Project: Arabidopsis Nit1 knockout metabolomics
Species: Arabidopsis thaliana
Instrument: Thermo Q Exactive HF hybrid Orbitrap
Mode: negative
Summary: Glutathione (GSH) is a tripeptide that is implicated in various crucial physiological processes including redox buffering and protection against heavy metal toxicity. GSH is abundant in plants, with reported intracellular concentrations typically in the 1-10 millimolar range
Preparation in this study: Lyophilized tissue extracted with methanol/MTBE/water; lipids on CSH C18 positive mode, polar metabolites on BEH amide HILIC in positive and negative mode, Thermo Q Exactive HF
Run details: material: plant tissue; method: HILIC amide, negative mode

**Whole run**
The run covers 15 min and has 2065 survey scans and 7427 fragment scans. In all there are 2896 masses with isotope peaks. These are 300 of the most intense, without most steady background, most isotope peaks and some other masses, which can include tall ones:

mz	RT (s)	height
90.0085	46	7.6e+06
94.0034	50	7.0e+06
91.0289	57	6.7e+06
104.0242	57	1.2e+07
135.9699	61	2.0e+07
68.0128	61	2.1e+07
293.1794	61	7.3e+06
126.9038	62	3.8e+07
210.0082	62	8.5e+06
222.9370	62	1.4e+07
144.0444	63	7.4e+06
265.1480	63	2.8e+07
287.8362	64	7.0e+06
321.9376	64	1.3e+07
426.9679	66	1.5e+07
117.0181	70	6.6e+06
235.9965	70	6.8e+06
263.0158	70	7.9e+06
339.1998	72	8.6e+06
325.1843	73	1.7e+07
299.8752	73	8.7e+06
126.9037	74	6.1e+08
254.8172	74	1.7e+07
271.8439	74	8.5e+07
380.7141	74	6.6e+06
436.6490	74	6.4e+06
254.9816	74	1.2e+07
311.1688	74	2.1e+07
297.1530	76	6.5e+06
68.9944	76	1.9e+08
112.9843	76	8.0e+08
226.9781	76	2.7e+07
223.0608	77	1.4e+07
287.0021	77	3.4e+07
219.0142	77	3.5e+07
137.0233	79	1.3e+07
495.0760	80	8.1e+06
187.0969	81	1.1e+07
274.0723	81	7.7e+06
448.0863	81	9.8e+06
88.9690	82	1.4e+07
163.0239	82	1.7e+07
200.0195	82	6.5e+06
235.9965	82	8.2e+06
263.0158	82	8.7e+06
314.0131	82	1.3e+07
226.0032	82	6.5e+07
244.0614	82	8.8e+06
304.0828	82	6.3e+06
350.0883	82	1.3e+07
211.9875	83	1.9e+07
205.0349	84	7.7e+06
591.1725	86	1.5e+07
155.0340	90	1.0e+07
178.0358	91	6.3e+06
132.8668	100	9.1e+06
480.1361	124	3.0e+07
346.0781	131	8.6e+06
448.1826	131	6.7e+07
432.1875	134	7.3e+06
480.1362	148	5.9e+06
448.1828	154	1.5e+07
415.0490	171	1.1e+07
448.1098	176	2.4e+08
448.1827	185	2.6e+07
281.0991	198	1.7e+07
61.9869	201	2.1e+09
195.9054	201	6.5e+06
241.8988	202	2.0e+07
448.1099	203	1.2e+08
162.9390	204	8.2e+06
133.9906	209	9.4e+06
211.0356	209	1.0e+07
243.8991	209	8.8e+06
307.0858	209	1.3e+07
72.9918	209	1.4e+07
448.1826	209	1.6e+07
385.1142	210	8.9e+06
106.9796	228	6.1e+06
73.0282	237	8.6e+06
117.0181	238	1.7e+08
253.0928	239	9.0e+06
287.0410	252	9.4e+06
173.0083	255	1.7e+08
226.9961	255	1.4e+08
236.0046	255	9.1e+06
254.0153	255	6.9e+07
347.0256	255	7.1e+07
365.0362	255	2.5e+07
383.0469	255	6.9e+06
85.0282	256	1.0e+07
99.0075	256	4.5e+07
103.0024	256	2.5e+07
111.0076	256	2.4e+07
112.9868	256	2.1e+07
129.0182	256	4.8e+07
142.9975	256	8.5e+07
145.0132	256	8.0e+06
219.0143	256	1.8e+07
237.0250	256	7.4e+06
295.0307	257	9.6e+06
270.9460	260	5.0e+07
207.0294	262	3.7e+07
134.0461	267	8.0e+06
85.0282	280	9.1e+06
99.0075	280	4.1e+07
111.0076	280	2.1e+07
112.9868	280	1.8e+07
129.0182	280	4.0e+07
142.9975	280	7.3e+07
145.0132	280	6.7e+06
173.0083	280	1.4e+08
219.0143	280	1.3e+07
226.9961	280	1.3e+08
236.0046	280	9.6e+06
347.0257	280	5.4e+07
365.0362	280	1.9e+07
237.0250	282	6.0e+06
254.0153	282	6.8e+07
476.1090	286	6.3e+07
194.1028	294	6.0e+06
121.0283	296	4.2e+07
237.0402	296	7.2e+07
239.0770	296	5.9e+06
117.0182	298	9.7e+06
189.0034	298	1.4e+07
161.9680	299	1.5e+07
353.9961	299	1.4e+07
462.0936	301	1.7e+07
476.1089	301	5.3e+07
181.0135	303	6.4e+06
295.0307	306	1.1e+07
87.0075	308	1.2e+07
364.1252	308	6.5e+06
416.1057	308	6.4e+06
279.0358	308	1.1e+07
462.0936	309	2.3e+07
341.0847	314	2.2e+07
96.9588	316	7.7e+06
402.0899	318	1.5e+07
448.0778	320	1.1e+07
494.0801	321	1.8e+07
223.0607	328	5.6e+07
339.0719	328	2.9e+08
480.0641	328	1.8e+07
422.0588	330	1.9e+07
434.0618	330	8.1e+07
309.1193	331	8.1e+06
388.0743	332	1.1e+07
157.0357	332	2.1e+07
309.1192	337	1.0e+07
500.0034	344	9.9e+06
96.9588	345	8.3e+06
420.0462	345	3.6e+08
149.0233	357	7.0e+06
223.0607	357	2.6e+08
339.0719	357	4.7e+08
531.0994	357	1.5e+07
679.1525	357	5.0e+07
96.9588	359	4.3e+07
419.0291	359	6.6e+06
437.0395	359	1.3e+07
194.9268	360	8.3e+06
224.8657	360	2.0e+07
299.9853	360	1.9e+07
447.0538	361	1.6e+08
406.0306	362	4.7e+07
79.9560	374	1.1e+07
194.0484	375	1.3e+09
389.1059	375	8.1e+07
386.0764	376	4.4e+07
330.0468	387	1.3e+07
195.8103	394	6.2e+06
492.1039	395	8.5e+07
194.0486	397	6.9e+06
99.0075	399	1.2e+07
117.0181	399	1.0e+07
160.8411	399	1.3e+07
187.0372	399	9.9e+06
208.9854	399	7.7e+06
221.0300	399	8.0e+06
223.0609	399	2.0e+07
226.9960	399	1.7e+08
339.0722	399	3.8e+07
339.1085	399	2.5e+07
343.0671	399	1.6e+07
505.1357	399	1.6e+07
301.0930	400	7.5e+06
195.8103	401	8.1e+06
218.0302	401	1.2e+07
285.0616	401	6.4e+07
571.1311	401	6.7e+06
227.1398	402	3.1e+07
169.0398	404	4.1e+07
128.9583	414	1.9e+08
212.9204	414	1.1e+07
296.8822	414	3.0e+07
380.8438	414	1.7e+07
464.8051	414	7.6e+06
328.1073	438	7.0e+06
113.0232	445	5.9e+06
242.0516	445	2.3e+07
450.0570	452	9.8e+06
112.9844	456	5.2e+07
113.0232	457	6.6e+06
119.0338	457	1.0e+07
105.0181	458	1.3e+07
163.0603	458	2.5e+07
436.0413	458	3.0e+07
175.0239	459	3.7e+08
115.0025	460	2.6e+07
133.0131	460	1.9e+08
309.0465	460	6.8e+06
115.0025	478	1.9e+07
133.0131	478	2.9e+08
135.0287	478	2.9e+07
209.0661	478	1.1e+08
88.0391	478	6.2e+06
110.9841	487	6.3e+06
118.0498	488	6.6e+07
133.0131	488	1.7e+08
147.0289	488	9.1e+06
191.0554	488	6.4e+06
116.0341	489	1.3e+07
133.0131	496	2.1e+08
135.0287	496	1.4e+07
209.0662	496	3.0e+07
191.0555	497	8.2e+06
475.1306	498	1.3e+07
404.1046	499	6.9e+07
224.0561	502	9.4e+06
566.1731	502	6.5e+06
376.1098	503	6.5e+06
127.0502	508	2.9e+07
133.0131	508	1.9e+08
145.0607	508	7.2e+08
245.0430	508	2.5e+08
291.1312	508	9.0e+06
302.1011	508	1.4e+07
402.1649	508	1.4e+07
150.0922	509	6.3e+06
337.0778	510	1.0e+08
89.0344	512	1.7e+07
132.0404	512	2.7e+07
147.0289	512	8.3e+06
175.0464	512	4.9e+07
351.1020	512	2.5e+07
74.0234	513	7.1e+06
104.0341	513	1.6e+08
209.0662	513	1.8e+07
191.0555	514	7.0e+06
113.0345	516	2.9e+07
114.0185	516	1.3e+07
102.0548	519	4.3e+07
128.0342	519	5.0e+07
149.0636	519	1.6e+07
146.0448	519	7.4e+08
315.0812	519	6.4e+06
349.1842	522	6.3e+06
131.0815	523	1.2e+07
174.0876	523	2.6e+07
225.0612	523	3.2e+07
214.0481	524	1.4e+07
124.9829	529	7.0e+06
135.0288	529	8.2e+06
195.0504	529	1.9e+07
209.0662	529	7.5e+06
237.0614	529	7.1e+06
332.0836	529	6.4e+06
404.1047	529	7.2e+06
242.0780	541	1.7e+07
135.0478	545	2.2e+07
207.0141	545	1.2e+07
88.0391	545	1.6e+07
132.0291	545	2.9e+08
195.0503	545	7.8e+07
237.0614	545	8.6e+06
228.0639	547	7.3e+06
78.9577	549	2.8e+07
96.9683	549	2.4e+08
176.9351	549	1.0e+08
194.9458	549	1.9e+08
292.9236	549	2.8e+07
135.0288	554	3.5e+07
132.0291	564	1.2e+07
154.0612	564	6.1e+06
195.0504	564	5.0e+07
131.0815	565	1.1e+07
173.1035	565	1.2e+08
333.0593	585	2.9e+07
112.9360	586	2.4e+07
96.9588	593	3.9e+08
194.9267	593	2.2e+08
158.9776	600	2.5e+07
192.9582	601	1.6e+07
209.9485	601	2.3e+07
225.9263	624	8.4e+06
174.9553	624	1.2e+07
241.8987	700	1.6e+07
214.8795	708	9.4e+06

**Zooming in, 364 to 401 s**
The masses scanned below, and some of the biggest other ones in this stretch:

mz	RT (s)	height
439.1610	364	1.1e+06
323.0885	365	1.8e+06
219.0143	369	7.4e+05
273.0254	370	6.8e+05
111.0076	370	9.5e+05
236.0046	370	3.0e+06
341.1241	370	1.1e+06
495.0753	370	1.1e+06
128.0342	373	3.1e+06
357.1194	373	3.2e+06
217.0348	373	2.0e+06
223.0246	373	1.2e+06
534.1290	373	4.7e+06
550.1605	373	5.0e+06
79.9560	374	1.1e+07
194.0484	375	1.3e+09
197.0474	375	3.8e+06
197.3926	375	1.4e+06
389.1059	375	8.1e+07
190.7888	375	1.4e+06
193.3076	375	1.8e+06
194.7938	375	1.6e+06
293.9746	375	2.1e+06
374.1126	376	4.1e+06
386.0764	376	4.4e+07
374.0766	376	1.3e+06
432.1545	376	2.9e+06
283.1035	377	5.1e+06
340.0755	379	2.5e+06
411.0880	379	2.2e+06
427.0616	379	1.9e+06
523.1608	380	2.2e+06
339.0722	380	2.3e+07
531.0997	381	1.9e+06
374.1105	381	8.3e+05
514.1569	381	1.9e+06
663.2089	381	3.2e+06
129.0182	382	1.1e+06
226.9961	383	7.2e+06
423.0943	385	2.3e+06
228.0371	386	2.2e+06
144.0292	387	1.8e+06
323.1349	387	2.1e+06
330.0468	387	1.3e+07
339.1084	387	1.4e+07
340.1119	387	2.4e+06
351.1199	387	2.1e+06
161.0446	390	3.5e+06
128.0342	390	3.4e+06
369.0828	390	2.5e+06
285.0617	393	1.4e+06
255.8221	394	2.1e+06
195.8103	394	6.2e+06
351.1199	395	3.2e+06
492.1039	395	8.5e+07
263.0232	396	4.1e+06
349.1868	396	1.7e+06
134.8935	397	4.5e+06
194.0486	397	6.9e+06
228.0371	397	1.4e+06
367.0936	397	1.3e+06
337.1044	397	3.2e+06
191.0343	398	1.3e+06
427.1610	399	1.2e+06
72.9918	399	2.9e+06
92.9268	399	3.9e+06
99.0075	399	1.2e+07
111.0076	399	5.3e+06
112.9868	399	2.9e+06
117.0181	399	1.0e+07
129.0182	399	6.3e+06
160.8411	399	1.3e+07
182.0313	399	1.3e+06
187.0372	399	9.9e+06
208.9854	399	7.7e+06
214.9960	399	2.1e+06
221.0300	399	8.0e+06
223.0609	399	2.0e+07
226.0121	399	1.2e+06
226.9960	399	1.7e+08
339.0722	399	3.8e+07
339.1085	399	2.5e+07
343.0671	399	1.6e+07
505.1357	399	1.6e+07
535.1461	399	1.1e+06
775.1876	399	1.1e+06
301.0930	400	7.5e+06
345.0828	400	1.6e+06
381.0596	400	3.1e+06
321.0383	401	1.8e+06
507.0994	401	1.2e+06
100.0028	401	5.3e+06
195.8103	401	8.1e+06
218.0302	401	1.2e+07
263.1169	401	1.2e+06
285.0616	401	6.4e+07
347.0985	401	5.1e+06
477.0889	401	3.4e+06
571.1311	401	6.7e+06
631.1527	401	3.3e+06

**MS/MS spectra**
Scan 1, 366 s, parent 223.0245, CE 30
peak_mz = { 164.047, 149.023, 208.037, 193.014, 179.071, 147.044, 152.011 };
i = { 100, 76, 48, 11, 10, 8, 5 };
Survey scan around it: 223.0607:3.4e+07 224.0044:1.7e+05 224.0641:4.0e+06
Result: Ion C10H7O6-, likely [M-H]- of C10H8O6; structure open. Much of the strong signal is not assigned to this ion. The spectrum may be mixed.

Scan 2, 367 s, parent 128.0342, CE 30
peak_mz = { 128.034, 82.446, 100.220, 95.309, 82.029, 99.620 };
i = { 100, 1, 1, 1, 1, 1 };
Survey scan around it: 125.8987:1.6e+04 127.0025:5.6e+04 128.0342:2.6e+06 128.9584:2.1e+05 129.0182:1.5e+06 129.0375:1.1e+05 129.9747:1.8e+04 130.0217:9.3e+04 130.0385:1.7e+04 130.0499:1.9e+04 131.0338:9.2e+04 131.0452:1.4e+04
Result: Ion formula probably C5H6NO3-. This scan alone may not settle the call.

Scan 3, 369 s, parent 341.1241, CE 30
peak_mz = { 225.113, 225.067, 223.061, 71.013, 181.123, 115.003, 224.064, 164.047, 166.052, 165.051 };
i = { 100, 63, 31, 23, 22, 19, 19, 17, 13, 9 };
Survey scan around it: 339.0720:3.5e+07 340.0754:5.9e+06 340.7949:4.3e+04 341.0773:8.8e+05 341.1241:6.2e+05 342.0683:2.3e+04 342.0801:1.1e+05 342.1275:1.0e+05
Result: Ion C16H21O8-, likely [M-H]- of C16H22O8; structure open. The spectrum may be mixed.

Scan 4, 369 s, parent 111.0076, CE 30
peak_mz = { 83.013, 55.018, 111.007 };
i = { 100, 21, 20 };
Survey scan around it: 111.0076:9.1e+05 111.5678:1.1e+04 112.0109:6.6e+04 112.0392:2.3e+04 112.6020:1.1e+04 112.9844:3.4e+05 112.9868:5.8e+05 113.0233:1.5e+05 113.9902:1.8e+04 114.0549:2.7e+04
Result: Ion C5H3O3-, likely [M-H]- of C5H4O3; structure open.
Annotated peaks: 111.007 C5H3O3- precursor; 83.013 C4H3O2- (CO lost); 55.018 C3H3O- (C2O2 lost)

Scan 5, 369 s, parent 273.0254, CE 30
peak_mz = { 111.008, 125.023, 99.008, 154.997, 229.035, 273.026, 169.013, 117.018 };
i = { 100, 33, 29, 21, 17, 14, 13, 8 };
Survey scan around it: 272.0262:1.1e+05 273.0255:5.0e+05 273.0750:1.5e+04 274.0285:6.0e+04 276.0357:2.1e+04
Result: Ion C10H9O9-, likely [M-H]- of C10H10O9; structure open. Class: Carboxylic acids and derivatives.
Chance of each structure for C10H10O9 [M-H]-: O=C(O)CC1(O)CC(=O)OC(=O)CCC(=O)OC1=O (in silico) 0.13; not listed 0.87
Annotated peaks: 273.026 C10H9O9- precursor; 169.013 C7H5O5-; 125.023 C6H5O3-; 117.018 C4H5O4-; 111.008 C5H3O3-; 99.008 C4H3O3-

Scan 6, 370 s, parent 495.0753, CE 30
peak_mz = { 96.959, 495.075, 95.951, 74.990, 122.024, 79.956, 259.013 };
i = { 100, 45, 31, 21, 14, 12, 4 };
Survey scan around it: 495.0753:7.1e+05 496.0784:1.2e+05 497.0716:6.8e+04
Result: Ion C17H23N2O11S2-, likely [M-H]- of C17H24N2O11S2; structure open.
Chance of each structure for C17H24N2O11S2 [M-H]-: O=C(OCCCCC(=NOS(=O)(=O)O)SC1OC(CO)C(O)C(O)C1O)c1cccnc1 (in silico) 0.15; not listed 0.85
Annotated peaks: 495.075 C17H23N2O11S2- precursor; 122.024 C6H4NO2-; 96.959 HO4S-; 74.990 C2H3OS-

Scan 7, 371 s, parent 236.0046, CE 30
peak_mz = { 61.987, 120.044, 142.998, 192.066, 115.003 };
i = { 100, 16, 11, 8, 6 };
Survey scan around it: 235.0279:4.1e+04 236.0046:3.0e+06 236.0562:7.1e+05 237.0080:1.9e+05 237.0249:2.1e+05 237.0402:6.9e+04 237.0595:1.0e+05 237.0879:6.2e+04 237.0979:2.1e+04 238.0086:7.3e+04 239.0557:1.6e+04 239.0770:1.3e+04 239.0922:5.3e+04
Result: Ranked ion formulas (unconfirmed): C6H6NO9- 0.58; C7H10NO4S2- 0.42. Under C6H6NO9-: fragment formulas: 142.998 C5H3O5-, 115.003 C4H3O4-. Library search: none.

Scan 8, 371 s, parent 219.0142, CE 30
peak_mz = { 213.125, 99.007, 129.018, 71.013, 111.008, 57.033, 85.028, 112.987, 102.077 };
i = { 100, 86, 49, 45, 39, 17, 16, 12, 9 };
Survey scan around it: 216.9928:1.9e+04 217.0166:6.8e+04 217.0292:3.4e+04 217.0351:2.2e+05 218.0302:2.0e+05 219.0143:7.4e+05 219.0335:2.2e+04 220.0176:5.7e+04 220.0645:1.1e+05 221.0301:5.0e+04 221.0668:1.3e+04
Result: Ion formula C7H7O8-; adduct and structure open.
Annotated peaks: 129.018 C5H5O4- (C2H2O4 lost); 112.987 C4HO4-; 111.008 C5H3O3-; 99.007 C4H3O3-; 85.028 C4H5O2-; 71.013 C3H3O2-; 57.033 C3H5O-

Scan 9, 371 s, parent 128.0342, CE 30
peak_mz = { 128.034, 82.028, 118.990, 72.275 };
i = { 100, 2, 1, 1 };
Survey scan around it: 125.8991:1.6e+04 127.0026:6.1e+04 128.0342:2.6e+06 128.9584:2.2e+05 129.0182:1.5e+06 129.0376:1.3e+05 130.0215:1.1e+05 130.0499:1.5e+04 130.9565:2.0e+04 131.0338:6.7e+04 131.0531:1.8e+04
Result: Ion formula probably C5H6NO3-. This scan alone may not settle the call.

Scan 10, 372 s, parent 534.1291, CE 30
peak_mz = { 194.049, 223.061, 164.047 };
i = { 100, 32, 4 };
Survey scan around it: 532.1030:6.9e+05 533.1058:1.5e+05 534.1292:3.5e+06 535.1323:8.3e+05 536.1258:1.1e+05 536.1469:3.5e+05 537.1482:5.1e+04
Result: Ranked ion formulas (unconfirmed): C21H28NO13S- 0.59. Top candidate: [M-H]- of C21H29NO13S. Under C21H28NO13S-: assigned ions: 223.061 C8H15O5S-, 194.049 C6H12NO4S-. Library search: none.

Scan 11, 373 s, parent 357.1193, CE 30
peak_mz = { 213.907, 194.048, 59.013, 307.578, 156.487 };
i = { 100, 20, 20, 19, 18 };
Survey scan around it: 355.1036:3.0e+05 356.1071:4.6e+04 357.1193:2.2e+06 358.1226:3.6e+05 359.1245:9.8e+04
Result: Ion formula probably C14H22NaO9-. This ion alone may not settle the call. Much of the strong signal is not assigned to this ion.

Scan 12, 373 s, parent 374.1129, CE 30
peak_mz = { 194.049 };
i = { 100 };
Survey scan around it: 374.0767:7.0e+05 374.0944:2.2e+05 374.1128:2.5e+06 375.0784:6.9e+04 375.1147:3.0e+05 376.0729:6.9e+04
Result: Likely magnesium adduct ion: MgC12H22N4O6S-.

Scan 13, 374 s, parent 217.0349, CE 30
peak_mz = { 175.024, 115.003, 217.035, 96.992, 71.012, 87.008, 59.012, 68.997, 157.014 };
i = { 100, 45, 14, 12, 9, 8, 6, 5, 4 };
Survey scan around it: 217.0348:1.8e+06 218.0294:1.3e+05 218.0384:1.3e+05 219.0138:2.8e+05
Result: Ion C8H9O7-, likely [M-H]- of C8H10O7; structure open.
Chance of each structure for C8H10O7 [M-H]-: CC(=O)OC1=C(O)C(C(O)CO)OC1=O 0.25; CC(=O)OC1=C(O)C(=O)OC1C(O)CO 0.25; CC(=O)OCC(O)C1OC(=O)C(O)=C1O 0.06; not listed 0.44
Annotated peaks: 217.035 C8H9O7- precursor; 175.024 C6H7O6- (C2H2O lost); 157.014 C6H5O5- (C2H4O2 lost); 115.003 C4H3O4-; 96.992 C4HO3-; 87.008 C3H3O3-; 71.012 C3H3O2-; 68.997 C3HO2-; 59.012 C2H3O2-

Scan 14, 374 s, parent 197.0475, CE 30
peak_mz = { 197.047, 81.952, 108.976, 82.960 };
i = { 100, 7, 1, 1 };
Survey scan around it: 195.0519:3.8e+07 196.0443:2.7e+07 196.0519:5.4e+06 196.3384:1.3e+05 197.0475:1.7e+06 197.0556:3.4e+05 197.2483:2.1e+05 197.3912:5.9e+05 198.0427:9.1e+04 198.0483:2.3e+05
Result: Reads as inorganic or metal-containing ion.

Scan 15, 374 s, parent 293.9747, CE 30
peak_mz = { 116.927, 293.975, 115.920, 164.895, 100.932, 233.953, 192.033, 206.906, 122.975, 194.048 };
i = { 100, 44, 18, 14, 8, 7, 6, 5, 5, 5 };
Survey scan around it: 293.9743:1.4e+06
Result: Reads as inorganic or metal-containing ion.

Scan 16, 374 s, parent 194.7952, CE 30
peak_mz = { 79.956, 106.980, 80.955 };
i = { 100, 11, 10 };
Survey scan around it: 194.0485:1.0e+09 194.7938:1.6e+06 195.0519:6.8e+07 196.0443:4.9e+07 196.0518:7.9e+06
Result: Reads as inorganic or metal-containing ion. The spectrum may be mixed.

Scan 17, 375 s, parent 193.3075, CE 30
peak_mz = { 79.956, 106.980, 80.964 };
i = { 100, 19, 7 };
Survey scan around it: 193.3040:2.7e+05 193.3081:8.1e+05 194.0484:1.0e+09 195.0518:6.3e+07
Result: Reads as inorganic or metal-containing ion.

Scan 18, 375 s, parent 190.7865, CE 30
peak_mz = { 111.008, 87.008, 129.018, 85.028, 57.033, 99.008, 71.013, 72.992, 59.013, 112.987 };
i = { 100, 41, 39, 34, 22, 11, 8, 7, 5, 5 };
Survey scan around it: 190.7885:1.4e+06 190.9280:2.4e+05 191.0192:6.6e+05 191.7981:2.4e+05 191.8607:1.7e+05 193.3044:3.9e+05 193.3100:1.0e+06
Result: No confident formula. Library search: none.

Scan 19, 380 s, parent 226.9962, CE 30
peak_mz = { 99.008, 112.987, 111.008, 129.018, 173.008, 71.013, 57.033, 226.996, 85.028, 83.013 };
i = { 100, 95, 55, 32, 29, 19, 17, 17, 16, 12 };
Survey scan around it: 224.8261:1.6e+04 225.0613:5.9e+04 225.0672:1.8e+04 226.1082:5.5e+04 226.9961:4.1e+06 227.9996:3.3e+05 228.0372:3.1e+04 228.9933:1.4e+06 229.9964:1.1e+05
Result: Ion C6H8ClO7-, likely [M-H]- of C6H9ClO7; structure open.
Chance of each structure: O=C1OC(C(O)CO)C2(O)OC12O as [M+Cl]- 0.08; 5-[(1S)-1,2-dihydroxyethyl]-4-hydroperoxyoxolane-2,3-dione, O=C1OC(C(O)CO)C(OO)C1=O as [M+Cl]- 0.07; 5-[(1S)-1,2-dihydroxyethyl]-3,3-dihydroxyoxolane-2,4-dione, O=C1OC(C(O)CO)C(=O)C1(O)O as [M+Cl]- 0.06; O=C(O)C(O)C(O)C(Cl)C(O)C(=O)O as [M-H]- (in silico) 0.04; not listed 0.75
Annotated peaks: 226.996 C6H8ClO7- precursor; 173.008 C6H5O6-; 129.018 C5H5O4- (CH3ClO3 lost); 112.987 C4HO4-; 111.008 C5H3O3-; 99.008 C4H3O3-; 85.028 C4H5O2-; 83.013 C4H3O2-; 71.013 C3H3O2-; 57.033 C3H5O-

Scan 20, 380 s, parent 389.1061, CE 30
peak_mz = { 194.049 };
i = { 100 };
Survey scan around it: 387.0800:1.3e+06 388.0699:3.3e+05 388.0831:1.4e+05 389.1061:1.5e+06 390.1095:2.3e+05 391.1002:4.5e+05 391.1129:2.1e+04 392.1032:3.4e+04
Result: Ion formula probably C12H25N2O8S2-.
Annotated peaks: 194.049 C6H12NO4S-

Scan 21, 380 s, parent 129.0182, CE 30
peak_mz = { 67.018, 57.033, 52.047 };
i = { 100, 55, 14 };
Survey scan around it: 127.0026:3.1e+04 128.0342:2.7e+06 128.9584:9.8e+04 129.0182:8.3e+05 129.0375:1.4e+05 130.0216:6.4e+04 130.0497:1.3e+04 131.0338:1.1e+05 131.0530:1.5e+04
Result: Ion formula C5H5O4-; adduct and structure open. This scan alone may not settle the call.
Annotated peaks: 67.018 C4H3O- (CH2O3 lost); 57.033 C3H5O- (C2O3 lost)

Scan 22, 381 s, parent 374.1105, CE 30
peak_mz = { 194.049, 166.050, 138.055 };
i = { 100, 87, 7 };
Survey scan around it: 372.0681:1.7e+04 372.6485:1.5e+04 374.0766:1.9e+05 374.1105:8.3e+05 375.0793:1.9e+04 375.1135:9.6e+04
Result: Likely magnesium adduct ion: MgC12H22N4O6S-.

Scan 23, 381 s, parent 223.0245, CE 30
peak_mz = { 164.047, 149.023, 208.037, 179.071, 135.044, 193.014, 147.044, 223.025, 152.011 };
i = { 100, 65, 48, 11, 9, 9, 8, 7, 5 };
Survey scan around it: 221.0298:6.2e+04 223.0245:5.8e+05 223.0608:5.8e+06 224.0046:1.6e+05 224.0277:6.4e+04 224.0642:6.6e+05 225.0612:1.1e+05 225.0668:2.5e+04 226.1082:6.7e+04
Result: Ion C10H7O6-, likely [M-H]- of C10H8O6; structure open. Much of the strong signal is not assigned to this ion. The spectrum may be mixed.

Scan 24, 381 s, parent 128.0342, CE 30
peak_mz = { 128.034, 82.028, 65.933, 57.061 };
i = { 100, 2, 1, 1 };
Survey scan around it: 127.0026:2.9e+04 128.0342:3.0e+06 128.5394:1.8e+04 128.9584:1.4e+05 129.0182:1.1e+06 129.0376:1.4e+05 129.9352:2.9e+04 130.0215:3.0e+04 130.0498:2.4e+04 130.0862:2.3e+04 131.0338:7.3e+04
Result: Ion formula probably C5H6NO3-. This scan alone may not settle the call.

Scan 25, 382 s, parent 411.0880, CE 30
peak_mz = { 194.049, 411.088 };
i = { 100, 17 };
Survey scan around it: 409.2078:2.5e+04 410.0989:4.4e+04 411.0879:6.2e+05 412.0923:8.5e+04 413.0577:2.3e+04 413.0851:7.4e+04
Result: Ion formula probably C12H24N2NaO8S2-. This ion alone may not settle the call.
Annotated peaks: 411.088 C12H24N2NaO8S2- precursor; 194.049 C6H12NO4S-

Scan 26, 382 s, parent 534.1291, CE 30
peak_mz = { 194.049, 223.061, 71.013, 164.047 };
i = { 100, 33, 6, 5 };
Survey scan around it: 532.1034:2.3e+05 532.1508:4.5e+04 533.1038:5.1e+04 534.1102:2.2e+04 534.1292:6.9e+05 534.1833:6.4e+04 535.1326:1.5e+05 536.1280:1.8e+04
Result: Fragments with one fitting formula: 71.013 C3H3O2-. Ranked ion formulas (unconfirmed): C21H28NO13S- 0.21. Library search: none.

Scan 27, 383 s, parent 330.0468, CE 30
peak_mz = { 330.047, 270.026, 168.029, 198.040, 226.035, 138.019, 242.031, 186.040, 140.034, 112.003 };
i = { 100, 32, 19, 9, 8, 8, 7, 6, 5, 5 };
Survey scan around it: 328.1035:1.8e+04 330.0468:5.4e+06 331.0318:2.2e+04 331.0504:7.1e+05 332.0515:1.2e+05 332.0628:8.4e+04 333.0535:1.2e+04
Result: Fragments with one fitting formula: 140.034 C6H6NO3-, 112.003 C4H2NO3-. No confident formula. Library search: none.

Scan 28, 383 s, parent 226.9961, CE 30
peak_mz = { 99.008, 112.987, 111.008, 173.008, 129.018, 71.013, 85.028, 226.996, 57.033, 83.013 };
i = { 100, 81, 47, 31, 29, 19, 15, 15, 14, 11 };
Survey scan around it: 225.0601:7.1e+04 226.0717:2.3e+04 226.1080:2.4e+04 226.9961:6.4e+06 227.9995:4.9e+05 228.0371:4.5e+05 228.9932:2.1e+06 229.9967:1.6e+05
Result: Ion C6H8ClO7-, likely [M-H]- of C6H9ClO7; structure open.
Chance of each structure: O=C1OC(C(O)CO)C2(O)OC12O as [M+Cl]- 0.08; 5-[(1S)-1,2-dihydroxyethyl]-4-hydroperoxyoxolane-2,3-dione, O=C1OC(C(O)CO)C(OO)C1=O as [M+Cl]- 0.07; 5-[(1S)-1,2-dihydroxyethyl]-3,3-dihydroxyoxolane-2,4-dione, O=C1OC(C(O)CO)C(=O)C1(O)O as [M+Cl]- 0.06; O=C(O)C(O)C(O)C(Cl)C(O)C(=O)O as [M-H]- (in silico) 0.04; not listed 0.75
Annotated peaks: 226.996 C6H8ClO7- precursor; 173.008 C6H5O6-; 129.018 C5H5O4- (CH3ClO3 lost); 112.987 C4HO4-; 111.008 C5H3O3-; 99.008 C4H3O3-; 85.028 C4H5O2-; 83.013 C4H3O2-; 71.013 C3H3O2-; 57.033 C3H5O-

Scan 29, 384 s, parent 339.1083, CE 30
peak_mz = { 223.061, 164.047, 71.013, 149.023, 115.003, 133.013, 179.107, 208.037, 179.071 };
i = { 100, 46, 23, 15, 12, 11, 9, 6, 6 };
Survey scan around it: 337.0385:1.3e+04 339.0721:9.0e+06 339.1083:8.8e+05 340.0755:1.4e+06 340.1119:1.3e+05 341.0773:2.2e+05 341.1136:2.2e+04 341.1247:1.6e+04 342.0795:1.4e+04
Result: Ion C16H19O8-, likely [M-H]- of C16H20O8; structure open. The spectrum may be mixed.
Annotated peaks: 179.107 C11H15O2-; 179.071 C10H11O3-; 164.047 C9H8O3-•; 149.023 C8H5O3-; 133.013 C4H5O5-; 115.003 C4H3O4-; 71.013 C3H3O2-

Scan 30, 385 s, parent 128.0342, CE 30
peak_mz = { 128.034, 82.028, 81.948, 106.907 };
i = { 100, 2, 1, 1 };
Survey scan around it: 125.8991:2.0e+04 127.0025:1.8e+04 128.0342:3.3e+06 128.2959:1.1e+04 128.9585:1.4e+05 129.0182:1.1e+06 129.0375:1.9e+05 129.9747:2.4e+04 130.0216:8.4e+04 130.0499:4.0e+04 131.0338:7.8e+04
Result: Ion formula probably C5H6NO3-. This scan alone may not settle the call.

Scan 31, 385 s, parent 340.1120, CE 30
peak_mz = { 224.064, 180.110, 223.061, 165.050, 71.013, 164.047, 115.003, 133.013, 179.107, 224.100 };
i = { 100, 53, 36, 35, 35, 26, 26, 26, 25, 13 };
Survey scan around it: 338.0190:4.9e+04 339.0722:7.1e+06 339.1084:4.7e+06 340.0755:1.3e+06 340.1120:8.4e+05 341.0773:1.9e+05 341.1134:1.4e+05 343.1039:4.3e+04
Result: Ion formula probably C16H19O8-. What was isolated is the M+1 isotope of that ion. The spectrum may be mixed.

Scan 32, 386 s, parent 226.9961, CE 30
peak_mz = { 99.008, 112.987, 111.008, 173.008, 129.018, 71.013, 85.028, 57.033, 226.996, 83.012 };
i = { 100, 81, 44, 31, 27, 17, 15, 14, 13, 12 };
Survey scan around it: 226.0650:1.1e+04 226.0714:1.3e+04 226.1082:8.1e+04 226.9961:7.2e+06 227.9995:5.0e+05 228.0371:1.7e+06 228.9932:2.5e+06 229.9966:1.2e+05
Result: Ion C6H8ClO7-, likely [M-H]- of C6H9ClO7; structure open.
Chance of each structure: O=C1OC(C(O)CO)C2(O)OC12O as [M+Cl]- 0.08; 5-[(1S)-1,2-dihydroxyethyl]-4-hydroperoxyoxolane-2,3-dione, O=C1OC(C(O)CO)C(OO)C1=O as [M+Cl]- 0.07; 5-[(1S)-1,2-dihydroxyethyl]-3,3-dihydroxyoxolane-2,4-dione, O=C1OC(C(O)CO)C(=O)C1(O)O as [M+Cl]- 0.06; O=C(O)C(O)C(O)C(Cl)C(O)C(=O)O as [M-H]- (in silico) 0.04; not listed 0.75
Annotated peaks: 226.996 C6H8ClO7- precursor; 173.008 C6H5O6-; 129.018 C5H5O4- (CH3ClO3 lost); 112.987 C4HO4-; 111.008 C5H3O3-; 99.008 C4H3O3-; 85.028 C4H5O2-; 83.012 C4H3O2-; 71.013 C3H3O2-; 57.033 C3H5O-

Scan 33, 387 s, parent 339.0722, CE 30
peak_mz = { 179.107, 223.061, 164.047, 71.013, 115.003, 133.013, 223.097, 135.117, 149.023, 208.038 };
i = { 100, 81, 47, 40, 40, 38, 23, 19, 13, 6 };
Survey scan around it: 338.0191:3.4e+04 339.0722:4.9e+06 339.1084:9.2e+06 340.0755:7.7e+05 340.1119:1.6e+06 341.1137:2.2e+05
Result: [M-H]- of C15H16O9, probably Sinapoyl malate, COc1cc(C=CC(=O)OC(CC(=O)O)C(=O)O)cc(OC)c1O. The spectrum may be mixed.

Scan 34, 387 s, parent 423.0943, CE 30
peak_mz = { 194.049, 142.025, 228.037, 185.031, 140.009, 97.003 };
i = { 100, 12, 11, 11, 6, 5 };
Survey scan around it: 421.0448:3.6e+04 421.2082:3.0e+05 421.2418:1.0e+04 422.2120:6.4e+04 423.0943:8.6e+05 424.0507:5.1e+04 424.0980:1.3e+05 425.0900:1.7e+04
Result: No confident formula. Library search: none.

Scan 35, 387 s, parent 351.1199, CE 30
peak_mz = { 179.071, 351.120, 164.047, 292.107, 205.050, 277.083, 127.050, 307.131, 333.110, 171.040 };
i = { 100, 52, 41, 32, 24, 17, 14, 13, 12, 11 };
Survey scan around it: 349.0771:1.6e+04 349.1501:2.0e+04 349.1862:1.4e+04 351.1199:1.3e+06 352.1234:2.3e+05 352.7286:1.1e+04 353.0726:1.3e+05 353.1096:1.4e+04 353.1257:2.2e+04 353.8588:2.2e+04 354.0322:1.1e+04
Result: No confident formula. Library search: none.

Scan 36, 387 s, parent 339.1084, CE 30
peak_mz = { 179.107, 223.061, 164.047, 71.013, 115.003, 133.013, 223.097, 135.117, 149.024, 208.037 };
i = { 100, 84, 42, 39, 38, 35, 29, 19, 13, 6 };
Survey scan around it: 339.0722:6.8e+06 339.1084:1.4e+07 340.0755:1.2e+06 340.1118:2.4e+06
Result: Ion C16H19O8-, likely [M-H]- of C16H20O8; structure open.
Annotated peaks: 179.107 C11H15O2-; 164.047 C9H8O3-•; 149.024 C8H5O3-; 135.117 C10H15-; 133.013 C4H5O5-; 115.003 C4H3O4-; 71.013 C3H3O2-

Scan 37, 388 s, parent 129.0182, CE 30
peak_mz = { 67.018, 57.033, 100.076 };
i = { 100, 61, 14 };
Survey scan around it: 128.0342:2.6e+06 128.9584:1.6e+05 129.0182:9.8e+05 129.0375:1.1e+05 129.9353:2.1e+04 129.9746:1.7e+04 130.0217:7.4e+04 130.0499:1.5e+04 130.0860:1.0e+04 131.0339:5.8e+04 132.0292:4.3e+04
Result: Ion formula C5H5O4-; adduct and structure open. This scan alone may not settle the call.
Annotated peaks: 67.018 C4H3O- (CH2O3 lost); 57.033 C3H5O- (C2O3 lost)

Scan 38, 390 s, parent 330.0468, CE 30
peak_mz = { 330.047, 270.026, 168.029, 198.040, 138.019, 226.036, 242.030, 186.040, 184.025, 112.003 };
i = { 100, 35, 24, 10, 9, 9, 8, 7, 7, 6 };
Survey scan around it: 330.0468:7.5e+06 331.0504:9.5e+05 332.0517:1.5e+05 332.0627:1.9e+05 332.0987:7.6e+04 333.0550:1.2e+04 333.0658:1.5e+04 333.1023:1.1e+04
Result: Fragments with one fitting formula: 112.003 C4H2NO3-. No confident formula. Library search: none.

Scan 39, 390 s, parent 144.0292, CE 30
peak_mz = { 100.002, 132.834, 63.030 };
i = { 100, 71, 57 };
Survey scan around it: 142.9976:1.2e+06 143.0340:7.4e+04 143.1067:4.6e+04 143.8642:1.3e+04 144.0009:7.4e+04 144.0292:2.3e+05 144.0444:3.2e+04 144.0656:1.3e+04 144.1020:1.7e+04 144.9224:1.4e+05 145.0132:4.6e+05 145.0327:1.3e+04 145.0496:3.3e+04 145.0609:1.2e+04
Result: Ion formula C5H6NO4-; adduct and structure open. This scan alone may not settle the call.

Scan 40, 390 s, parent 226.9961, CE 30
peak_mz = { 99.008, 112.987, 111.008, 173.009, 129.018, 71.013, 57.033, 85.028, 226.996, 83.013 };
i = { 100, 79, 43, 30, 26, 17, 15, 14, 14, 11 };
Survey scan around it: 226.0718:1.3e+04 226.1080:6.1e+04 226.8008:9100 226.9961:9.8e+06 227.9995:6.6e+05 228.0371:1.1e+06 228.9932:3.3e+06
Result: Ion C6H8ClO7-, likely [M-H]- of C6H9ClO7; structure open.
Chance of each structure: O=C1OC(C(O)CO)C2(O)OC12O as [M+Cl]- 0.08; 5-[(1S)-1,2-dihydroxyethyl]-4-hydroperoxyoxolane-2,3-dione, O=C1OC(C(O)CO)C(OO)C1=O as [M+Cl]- 0.07; 5-[(1S)-1,2-dihydroxyethyl]-3,3-dihydroxyoxolane-2,4-dione, O=C1OC(C(O)CO)C(=O)C1(O)O as [M+Cl]- 0.06; O=C(O)C(O)C(O)C(Cl)C(O)C(=O)O as [M-H]- (in silico) 0.04; not listed 0.75
Annotated peaks: 226.996 C6H8ClO7- precursor; 173.009 C6H5O6-; 129.018 C5H5O4- (CH3ClO3 lost); 112.987 C4HO4-; 111.008 C5H3O3-; 99.008 C4H3O3-; 85.028 C4H5O2-; 83.013 C4H3O2-; 71.013 C3H3O2-; 57.033 C3H5O-

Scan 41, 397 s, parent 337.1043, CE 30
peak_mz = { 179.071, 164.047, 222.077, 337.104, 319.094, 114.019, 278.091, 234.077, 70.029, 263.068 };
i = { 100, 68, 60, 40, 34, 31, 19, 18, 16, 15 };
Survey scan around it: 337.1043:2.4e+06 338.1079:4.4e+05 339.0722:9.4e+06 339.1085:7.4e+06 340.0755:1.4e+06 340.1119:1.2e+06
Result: Ion formula C15H17N2O7-; adduct and structure open.
Annotated peaks: 337.104 C15H17N2O7- precursor; 222.077 C14H10N2O-•; 179.071 C10H11O3-; 164.047 C9H8O3-•; 114.019 C4H4NO3-; 70.029 C3H4NO-

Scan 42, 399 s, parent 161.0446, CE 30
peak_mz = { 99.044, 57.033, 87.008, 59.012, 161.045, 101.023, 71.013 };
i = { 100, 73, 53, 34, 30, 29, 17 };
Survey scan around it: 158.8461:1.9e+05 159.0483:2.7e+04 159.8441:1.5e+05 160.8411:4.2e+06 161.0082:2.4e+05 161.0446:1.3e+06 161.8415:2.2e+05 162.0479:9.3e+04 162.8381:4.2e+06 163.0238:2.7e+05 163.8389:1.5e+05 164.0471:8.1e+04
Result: Ion formula C6H9O5-; adduct and structure open.
Annotated peaks: 161.045 C6H9O5- precursor; 101.023 C4H5O3- (C2H4O2 lost); 99.044 C5H7O2- (CH2O3 lost); 87.008 C3H3O3- (C3H6O2 lost); 71.013 C3H3O2- (C3H6O3 lost); 59.012 C2H3O2-; 57.033 C3H5O-

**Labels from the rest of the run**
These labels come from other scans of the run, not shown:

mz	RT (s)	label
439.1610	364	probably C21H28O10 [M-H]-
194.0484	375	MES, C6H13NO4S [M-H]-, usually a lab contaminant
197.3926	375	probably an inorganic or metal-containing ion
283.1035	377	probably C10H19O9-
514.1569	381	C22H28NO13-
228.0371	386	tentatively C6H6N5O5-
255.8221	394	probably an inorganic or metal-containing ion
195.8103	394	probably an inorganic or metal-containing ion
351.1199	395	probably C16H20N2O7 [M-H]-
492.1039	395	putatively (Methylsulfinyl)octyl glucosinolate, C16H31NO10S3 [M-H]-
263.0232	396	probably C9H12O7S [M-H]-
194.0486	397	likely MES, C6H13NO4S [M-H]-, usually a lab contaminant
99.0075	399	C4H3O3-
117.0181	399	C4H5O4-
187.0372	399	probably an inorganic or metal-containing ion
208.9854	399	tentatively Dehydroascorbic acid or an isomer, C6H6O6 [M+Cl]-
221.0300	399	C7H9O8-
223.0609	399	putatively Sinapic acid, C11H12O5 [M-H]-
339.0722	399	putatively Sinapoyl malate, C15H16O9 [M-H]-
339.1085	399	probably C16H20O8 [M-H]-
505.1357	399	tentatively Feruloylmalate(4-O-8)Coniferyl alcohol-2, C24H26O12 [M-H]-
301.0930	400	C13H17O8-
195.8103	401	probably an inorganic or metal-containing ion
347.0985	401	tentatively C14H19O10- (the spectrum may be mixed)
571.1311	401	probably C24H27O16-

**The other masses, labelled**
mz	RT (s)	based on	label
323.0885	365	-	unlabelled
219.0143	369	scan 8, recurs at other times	C7H7O8- (perhaps background, or a peak's tail)
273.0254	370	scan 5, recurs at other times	probably C10H10O9 [M-H]- (perhaps background, or a peak's tail)
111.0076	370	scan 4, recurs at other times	probably C5H4O3 [M-H]- (perhaps background, or a peak's tail)
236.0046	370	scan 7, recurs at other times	unlabelled (perhaps background, or a peak's tail)
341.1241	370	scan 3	probably C16H22O8 [M-H]- (the spectrum may be mixed)
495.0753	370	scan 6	probably C17H24N2O11S2 [M-H]-
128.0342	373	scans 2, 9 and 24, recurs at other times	tentatively C5H6NO3- (perhaps background, or a peak's tail)
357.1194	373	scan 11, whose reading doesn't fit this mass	unlabelled
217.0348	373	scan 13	probably C8H10O7 [M-H]-
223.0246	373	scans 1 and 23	probably C10H8O6 [M-H]- (the spectrum may be mixed)
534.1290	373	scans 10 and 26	unlabelled
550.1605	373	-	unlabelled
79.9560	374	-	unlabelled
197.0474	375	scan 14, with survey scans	probably an isotope peak of 194.0484
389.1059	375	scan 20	tentatively C12H25N2O8S2-
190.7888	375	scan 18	unlabelled
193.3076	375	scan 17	probably an inorganic or metal-containing ion
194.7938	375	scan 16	probably an inorganic or metal-containing ion
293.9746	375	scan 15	probably an inorganic or metal-containing ion
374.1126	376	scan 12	probably a magnesium adduct ion
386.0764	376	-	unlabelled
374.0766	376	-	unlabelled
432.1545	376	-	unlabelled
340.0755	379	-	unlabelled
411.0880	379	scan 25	tentatively C12H24N2NaO8S2-
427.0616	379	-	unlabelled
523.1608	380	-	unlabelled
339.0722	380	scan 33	likely Sinapoyl malate, C15H16O9 [M-H]- (the spectrum may be mixed)
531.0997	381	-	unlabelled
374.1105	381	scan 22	probably a magnesium adduct ion
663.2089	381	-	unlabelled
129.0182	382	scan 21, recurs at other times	probably C5H5O4- (perhaps background, or a peak's tail)
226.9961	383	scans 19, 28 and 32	probably C6H9ClO7 [M-H]-
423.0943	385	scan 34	unlabelled
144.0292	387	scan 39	probably C5H6NO4-
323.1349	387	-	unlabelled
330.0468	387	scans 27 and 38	unlabelled
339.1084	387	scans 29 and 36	probably C16H20O8 [M-H]- (the spectrum may be mixed)
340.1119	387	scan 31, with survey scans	probably an isotope peak of 339.1084
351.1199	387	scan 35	unlabelled
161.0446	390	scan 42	C6H9O5-
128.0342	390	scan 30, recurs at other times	tentatively C5H6NO3- (perhaps background, or a peak's tail)
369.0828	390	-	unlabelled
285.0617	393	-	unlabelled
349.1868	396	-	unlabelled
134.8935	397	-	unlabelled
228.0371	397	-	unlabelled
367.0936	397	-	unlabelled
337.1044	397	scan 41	C15H17N2O7-
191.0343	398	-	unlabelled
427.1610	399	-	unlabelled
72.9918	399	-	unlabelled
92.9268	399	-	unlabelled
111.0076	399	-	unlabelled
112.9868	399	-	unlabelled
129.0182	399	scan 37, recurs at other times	probably C5H5O4- (perhaps background, or a peak's tail)
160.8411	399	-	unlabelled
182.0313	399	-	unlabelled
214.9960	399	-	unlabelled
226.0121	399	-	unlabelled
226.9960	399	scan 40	probably C6H9ClO7 [M-H]-
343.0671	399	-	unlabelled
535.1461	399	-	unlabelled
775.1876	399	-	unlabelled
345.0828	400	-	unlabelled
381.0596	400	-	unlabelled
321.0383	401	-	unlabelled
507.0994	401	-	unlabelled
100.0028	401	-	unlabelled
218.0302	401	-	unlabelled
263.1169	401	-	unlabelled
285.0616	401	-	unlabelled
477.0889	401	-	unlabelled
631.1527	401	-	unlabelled